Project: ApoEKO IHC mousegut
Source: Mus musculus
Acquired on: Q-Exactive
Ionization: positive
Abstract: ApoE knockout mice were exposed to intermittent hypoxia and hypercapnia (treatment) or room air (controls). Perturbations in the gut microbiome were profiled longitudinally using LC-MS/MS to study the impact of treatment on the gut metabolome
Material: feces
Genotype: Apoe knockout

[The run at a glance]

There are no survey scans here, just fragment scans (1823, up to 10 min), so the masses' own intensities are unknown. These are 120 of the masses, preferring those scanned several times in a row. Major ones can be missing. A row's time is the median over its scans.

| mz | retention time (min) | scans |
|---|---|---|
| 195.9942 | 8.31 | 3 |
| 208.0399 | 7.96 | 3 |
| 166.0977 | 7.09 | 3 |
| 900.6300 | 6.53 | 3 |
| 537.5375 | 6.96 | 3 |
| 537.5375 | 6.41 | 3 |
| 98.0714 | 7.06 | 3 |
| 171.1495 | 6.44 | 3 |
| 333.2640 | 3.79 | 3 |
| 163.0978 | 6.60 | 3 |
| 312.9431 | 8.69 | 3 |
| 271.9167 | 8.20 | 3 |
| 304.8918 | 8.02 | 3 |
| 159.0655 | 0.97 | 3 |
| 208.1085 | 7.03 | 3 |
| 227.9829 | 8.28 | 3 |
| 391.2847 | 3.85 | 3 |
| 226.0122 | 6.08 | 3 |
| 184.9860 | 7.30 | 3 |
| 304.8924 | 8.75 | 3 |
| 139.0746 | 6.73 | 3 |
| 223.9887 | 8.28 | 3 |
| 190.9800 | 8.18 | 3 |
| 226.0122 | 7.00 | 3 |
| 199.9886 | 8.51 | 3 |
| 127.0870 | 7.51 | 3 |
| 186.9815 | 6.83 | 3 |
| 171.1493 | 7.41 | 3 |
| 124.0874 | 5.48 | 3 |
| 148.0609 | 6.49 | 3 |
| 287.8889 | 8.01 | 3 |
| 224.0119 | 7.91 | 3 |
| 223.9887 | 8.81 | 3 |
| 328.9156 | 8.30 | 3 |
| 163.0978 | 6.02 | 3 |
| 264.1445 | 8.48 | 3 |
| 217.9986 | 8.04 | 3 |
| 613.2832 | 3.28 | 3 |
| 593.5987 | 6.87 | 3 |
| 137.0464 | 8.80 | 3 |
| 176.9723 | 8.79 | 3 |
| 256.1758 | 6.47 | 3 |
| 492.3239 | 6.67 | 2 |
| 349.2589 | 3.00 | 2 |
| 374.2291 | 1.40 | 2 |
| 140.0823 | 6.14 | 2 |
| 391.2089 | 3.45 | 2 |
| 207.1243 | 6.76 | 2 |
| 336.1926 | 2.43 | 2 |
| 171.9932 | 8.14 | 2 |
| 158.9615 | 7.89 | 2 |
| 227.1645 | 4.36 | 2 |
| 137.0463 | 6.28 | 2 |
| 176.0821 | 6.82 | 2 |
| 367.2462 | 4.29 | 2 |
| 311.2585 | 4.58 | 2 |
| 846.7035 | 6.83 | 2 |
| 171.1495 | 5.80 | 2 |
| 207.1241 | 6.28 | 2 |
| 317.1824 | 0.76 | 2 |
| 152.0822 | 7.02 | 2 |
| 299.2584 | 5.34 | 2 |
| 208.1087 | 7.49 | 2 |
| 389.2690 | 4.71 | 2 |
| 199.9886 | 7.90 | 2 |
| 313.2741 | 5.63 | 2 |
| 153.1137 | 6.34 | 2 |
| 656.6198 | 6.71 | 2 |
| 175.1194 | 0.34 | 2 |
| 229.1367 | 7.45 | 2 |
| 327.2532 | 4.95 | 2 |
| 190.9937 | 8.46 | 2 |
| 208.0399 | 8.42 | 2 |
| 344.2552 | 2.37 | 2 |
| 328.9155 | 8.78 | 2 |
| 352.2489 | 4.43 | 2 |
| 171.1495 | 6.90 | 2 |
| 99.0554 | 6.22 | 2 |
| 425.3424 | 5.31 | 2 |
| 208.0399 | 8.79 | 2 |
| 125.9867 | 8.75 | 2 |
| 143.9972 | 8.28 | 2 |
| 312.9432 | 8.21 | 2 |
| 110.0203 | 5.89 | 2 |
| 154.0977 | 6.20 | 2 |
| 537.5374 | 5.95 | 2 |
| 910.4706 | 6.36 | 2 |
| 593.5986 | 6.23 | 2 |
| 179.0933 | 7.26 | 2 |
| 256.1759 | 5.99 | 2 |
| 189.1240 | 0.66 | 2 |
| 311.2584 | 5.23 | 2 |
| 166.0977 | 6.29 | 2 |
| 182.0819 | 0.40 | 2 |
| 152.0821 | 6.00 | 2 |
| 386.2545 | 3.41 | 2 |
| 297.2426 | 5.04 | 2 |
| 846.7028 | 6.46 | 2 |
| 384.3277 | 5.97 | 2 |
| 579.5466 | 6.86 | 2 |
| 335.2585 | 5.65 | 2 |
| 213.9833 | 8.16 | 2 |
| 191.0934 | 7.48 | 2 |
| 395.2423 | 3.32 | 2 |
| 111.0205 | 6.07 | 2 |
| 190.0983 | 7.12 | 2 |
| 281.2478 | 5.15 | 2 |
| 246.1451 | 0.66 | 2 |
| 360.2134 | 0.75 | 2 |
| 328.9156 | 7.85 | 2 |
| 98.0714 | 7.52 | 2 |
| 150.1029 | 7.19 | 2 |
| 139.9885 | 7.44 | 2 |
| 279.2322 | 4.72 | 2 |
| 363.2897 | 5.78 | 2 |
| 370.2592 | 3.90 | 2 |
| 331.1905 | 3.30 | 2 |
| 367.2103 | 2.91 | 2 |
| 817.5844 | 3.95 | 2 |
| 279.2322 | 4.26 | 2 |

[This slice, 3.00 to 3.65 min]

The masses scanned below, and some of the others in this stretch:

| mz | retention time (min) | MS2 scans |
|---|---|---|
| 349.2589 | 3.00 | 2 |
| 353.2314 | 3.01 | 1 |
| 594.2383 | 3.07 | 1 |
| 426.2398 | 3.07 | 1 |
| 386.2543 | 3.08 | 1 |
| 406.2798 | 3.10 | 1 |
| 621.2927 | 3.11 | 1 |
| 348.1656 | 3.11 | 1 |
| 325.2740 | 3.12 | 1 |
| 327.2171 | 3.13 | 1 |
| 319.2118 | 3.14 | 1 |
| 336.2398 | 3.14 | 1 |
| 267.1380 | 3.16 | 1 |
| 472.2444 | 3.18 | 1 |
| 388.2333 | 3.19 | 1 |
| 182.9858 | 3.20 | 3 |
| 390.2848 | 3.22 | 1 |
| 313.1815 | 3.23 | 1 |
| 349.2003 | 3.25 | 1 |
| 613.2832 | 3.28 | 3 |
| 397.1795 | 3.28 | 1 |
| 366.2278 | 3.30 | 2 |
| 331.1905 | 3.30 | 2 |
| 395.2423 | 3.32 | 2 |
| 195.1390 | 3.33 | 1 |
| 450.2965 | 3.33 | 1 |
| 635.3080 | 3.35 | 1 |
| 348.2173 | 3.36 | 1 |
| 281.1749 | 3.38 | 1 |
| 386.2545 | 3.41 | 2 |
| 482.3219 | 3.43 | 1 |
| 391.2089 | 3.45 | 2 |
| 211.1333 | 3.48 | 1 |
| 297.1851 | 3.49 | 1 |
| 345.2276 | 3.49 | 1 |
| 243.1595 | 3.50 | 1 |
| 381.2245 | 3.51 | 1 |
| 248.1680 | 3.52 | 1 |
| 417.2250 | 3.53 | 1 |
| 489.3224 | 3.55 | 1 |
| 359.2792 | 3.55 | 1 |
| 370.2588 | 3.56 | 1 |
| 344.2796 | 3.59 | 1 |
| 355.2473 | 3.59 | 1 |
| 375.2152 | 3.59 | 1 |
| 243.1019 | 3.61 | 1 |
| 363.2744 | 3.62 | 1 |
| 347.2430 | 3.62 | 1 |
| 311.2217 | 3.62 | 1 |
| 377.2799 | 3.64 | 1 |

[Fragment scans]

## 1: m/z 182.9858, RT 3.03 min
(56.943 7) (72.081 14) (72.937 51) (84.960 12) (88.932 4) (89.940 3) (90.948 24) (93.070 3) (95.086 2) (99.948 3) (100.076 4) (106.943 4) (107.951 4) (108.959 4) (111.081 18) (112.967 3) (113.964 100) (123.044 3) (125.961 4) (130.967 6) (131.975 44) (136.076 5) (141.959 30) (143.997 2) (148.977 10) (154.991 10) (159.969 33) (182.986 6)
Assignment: Reads as inorganic or metal-containing ion. (p = 0.80)

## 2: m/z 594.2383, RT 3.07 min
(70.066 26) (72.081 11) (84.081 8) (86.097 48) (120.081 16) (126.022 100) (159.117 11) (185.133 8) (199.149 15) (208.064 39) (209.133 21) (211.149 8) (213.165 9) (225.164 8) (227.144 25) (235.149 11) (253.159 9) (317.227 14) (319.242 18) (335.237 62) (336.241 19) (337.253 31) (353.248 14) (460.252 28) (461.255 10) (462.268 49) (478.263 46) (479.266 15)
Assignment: Ion C26H44NO10S2+, likely [M+H]+ of C26H43NO10S2; structure open. (p = 0.72) Class: Steroids and steroid derivatives.

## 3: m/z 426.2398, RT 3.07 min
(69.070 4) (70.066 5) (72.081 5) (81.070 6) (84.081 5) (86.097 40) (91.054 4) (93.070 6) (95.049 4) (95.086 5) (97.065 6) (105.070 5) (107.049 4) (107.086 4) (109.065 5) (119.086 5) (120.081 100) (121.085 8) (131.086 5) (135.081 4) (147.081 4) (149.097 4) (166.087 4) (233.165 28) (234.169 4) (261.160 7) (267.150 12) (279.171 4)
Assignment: Fragment formulas: 120.081 C8H10N+, 86.097 C5H12N+. Ion C24H32N3O4+, likely [M+H]+ of C24H31N3O4; structure open. (p = 0.86)

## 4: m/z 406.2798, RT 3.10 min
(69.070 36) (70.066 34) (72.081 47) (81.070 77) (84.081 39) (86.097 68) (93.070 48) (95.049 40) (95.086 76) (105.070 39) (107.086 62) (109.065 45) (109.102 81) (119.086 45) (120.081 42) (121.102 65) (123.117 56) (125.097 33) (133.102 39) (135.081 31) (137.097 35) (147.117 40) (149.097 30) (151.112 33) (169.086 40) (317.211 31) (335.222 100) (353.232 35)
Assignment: Peaks explained: 335.222 C20H31O4+, 109.102 C8H13+, 95.086 C7H11+, 81.070 C6H9+. Tentative composition C20H40NO7+. (p = 0.78)

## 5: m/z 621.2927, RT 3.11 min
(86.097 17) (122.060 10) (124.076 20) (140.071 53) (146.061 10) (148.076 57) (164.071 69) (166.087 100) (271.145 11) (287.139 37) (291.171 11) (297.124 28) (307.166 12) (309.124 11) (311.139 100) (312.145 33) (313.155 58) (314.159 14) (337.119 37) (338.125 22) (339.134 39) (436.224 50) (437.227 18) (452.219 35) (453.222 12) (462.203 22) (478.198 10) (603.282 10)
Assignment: Ion C33H41N4O8+, likely [M+H]+ of C33H40N4O8; structure open. (p = 0.98) Class: Tetrapyrroles and derivatives.

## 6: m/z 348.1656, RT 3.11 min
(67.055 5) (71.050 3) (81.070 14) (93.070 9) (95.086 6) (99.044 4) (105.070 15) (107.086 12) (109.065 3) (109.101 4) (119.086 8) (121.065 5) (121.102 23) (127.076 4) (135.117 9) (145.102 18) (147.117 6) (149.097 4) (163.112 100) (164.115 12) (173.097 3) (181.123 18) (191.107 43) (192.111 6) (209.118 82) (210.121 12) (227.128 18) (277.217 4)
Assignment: Assigned product ions: 209.118 C12H17O3+, 191.107 C12H15O2+, 163.112 C11H15O+. Ion C15H26NO8+, likely [M+NH4]+ of C15H22O8; structure open. (p = 0.95)

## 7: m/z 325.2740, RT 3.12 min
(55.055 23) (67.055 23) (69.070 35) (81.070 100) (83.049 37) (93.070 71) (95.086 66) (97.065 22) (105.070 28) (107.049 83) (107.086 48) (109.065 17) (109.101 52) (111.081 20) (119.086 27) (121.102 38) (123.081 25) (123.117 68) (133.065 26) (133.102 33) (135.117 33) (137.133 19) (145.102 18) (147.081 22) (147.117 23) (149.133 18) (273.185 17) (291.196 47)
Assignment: Fragments: 107.049 C7H7O+, 81.070 C6H9+. The ion is C20H37O3+. (p = 1.00)

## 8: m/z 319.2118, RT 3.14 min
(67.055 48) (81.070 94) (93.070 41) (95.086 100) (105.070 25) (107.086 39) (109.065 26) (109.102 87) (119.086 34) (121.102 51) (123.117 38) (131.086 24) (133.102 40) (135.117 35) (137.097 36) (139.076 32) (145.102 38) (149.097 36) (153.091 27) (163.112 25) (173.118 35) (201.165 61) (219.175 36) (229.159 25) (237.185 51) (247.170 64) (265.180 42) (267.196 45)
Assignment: Ion C16H31O6+, likely [M+H]+ of C16H30O6; structure open. (p = 0.99). Class: Fatty Acyls.
Chance of each structure for C16H30O6 [M+H]+: 7,8-dihydroxyhexadecanedioic acid, O=C(O)CCCCCCCC(O)C(O)CCCCCC(=O)O (23%); other (77%)

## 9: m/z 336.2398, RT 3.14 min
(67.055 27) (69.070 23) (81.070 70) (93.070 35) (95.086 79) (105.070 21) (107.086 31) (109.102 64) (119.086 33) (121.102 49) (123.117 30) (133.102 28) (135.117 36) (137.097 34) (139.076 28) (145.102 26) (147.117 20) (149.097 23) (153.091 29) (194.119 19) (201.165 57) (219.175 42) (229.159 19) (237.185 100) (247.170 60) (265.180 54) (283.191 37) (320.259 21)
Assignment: Ion C16H34NO6+, likely [M+NH4]+ of C16H30O6; structure open. (p = 0.92). Class: Fatty Acyls.
Chance of each structure for C16H30O6 [M+NH4]+: 7,8-dihydroxyhexadecanedioic acid, O=C(O)CCCCCCCC(O)C(O)CCCCCC(=O)O (14%); other (86%)

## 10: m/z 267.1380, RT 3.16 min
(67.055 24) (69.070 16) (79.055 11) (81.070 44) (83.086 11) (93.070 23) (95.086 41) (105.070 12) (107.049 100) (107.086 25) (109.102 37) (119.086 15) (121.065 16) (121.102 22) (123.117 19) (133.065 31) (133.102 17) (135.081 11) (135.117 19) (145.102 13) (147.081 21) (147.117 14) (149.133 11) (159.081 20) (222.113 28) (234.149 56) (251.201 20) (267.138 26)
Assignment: The ion is C18H19O2+. Another ion of the same compound would help confirm this. (p = 0.92)

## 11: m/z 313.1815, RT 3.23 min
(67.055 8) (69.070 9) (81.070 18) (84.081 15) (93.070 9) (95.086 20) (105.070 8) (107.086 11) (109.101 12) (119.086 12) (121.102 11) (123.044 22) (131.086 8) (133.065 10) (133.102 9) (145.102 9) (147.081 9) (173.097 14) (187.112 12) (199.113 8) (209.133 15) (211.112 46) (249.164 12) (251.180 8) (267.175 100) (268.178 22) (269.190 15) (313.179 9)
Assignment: By mass alone: 123.044 C7H7O2+, 109.101 C8H13+, 95.086 C7H11+, 84.081 C5H10N+, 81.070 C6H9+.

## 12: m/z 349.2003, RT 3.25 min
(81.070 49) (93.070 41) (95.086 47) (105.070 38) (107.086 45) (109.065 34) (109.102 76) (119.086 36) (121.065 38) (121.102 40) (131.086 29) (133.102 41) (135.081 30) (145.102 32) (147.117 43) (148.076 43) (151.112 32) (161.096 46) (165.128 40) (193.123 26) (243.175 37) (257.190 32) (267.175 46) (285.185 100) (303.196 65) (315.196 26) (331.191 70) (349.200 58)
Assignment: The ion is C20H29O5+. (p = 1.00)

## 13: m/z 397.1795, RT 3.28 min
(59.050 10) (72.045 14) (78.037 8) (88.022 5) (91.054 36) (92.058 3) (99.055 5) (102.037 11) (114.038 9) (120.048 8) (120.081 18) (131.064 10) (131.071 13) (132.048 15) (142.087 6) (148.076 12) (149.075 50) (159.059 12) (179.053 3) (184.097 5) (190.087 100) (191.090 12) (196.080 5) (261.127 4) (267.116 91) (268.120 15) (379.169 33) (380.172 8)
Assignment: Fragment formulas: 267.116 C13H19N2O2S+, 190.087 C11H12NO2+, 149.075 C5H13N2OS+, 91.054 C7H7+. Ion C19H29N2O5S+, likely [M+H]+ of C19H28N2O5S; structure open. (p = 0.99).
Chance of each structure for C19H28N2O5S [M+H]+: CC(C)(CO)C(O)C(=O)NCCC(=O)NCCSC(=O)Cc1ccccc1 (in silico) (21%); other (79%)

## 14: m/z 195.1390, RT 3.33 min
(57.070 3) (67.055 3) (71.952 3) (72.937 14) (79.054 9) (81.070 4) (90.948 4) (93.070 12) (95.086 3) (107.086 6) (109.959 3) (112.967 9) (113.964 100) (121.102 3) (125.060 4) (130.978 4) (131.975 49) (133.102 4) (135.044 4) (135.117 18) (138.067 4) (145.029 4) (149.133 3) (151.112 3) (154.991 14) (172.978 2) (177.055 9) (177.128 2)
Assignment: Losses from the precursor: C2H4O2 to 135.117. Fragment formulas: 135.117 C10H15+, 93.070 C7H9+, 79.054 C6H7+. Ion C12H19O2+, likely [M+H]+ of C12H18O2; structure open. Some main peaks are unassigned, so the spectrum may be mixed.

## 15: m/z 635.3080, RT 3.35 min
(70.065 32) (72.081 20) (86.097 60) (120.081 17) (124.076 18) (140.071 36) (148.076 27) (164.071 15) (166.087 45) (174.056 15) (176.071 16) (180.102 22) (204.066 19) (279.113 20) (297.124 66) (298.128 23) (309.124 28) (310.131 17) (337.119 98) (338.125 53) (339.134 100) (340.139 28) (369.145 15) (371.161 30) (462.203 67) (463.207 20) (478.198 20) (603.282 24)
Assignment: Ion C34H43N4O8+, likely [M+H]+ of C34H42N4O8; structure open. (p = 0.91). Class: Tetrapyrroles and derivatives.
Chance of each structure for C34H42N4O8 [M+H]+: CCC1=C(C)C(Cc2[nH]c(C3c4[nH]c(CC5NC(=O)C(C)=C5CCO)c(C)c4C(=O)C3C(=O)OC)c(CCC(=O)O)c2C)NC1=O (in silico) (12%); other (88%)

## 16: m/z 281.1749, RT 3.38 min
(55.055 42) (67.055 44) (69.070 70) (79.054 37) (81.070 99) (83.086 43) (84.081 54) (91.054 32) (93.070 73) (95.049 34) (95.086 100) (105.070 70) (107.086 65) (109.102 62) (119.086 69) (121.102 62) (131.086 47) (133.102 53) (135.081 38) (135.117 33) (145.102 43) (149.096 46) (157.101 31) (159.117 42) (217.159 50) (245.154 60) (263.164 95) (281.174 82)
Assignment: Losses from the precursor: H2O to 263.164, 2 H2O to 245.154, CH2O2 + H2O to 217.159, C6H10O4 to 135.117. By mass alone: 105.070 C8H9+, 95.086 C7H11+, 93.070 C7H9+, 81.070 C6H9+, 69.070 C5H9+.

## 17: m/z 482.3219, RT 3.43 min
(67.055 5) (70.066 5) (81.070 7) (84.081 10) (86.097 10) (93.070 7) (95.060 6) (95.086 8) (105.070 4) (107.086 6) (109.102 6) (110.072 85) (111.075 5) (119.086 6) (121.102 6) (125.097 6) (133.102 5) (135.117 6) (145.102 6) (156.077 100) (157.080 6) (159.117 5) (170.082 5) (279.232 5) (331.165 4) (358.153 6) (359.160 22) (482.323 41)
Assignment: By mass alone: 156.077 C6H10N3O2+, 110.072 C5H8N3+, 95.086 C7H11+, 86.097 C5H12N+, 84.081 C5H10N+. Commonly read as 110.072 (histidine immonium), though other structures fit.

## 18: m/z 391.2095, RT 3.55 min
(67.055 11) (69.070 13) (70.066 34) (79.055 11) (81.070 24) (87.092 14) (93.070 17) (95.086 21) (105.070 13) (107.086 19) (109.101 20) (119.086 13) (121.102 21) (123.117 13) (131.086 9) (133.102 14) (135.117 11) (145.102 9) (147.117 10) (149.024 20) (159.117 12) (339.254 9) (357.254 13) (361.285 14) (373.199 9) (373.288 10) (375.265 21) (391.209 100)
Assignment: Losses from the precursor: H2O to 373.199. By mass alone: 121.102 C9H13+, 109.101 C8H13+, 95.086 C7H11+, 81.070 C6H9+, 70.066 C4H8N+. Commonly read as 70.066 (proline immonium), though other structures fit.

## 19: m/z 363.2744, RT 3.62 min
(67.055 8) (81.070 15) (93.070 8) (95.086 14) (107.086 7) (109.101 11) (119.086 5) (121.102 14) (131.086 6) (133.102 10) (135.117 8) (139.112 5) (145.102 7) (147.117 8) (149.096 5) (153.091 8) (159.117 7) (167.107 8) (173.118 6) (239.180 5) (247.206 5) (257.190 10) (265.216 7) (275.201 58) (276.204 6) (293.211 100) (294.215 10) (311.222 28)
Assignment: Tentative composition C19H39O6+. (p = 0.53)

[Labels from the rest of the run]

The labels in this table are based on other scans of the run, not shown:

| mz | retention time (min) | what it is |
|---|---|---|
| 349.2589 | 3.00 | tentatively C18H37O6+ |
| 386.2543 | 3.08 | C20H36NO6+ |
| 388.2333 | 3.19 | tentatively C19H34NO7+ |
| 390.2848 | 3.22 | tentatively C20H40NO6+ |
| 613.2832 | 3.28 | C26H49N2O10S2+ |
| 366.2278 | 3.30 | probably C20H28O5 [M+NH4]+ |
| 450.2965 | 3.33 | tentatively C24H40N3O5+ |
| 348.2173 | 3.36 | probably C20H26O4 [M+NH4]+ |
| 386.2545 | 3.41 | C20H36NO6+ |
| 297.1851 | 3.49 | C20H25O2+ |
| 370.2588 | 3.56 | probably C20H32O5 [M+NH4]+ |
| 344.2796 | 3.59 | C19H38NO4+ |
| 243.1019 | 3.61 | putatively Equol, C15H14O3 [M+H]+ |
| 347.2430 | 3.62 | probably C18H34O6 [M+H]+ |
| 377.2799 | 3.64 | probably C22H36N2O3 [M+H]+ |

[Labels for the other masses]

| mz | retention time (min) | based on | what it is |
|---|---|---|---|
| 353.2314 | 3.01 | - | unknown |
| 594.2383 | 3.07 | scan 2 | probably C26H43NO10S2 [M+H]+ |
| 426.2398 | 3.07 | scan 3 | probably C24H31N3O4 [M+H]+ |
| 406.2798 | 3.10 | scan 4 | tentatively C20H40NO7+ |
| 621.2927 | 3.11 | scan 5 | probably C33H40N4O8 [M+H]+ |
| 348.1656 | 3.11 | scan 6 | probably C15H22O8 [M+NH4]+ |
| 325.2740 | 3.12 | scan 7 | C20H37O3+ |
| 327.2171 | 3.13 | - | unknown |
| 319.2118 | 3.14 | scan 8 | probably C16H30O6 [M+H]+ |
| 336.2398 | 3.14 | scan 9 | probably C16H30O6 [M+NH4]+ |
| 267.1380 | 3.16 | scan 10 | probably C18H19O2+ |
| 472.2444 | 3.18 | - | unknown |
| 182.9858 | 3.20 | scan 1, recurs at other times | probably an inorganic or metal-containing ion (perhaps background, or a peak's tail) |
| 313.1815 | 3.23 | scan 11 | unknown |
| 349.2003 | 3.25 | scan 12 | C20H29O5+ |
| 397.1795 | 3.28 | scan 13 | probably C19H28N2O5S [M+H]+ |
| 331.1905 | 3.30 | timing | probably [M+H-H2O]+ of the molecule that gives 366.2278 (C20H28O5) |
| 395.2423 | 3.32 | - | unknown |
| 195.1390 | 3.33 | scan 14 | probably C12H18O2 [M+H]+ (the spectrum may be mixed) |
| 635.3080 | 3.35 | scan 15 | probably C34H42N4O8 [M+H]+ |
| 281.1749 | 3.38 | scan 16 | unknown |
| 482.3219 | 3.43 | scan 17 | unknown |
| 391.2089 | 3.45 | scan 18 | unknown |
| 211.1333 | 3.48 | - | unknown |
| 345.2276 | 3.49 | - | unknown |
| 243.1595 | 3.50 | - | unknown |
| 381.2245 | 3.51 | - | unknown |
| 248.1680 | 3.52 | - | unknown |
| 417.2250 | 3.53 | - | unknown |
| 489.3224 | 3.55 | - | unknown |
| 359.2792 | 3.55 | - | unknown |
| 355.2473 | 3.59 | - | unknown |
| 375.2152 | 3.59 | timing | probably [M+Na]+ of the molecule that gives 370.2588 (C20H32O5) |
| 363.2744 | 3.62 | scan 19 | tentatively C19H39O6+ |
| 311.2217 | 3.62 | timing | probably [M+H-2H2O]+ of the molecule that gives 347.2430 (C18H34O6) |

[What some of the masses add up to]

- At 3.30 min, 2 masses probably come from one molecule, C20H28O5: 366.2278 [M+NH4]+ and 331.1905 [M+H-H2O]+.
- At 3.56 min, 2 masses probably come from one molecule, C20H32O5: 370.2588 [M+NH4]+ and 375.2152 [M+Na]+.
- At 3.62 min, 2 masses probably come from one molecule, C18H34O6: 347.2430 [M+H]+ and 311.2217 [M+H-2H2O]+.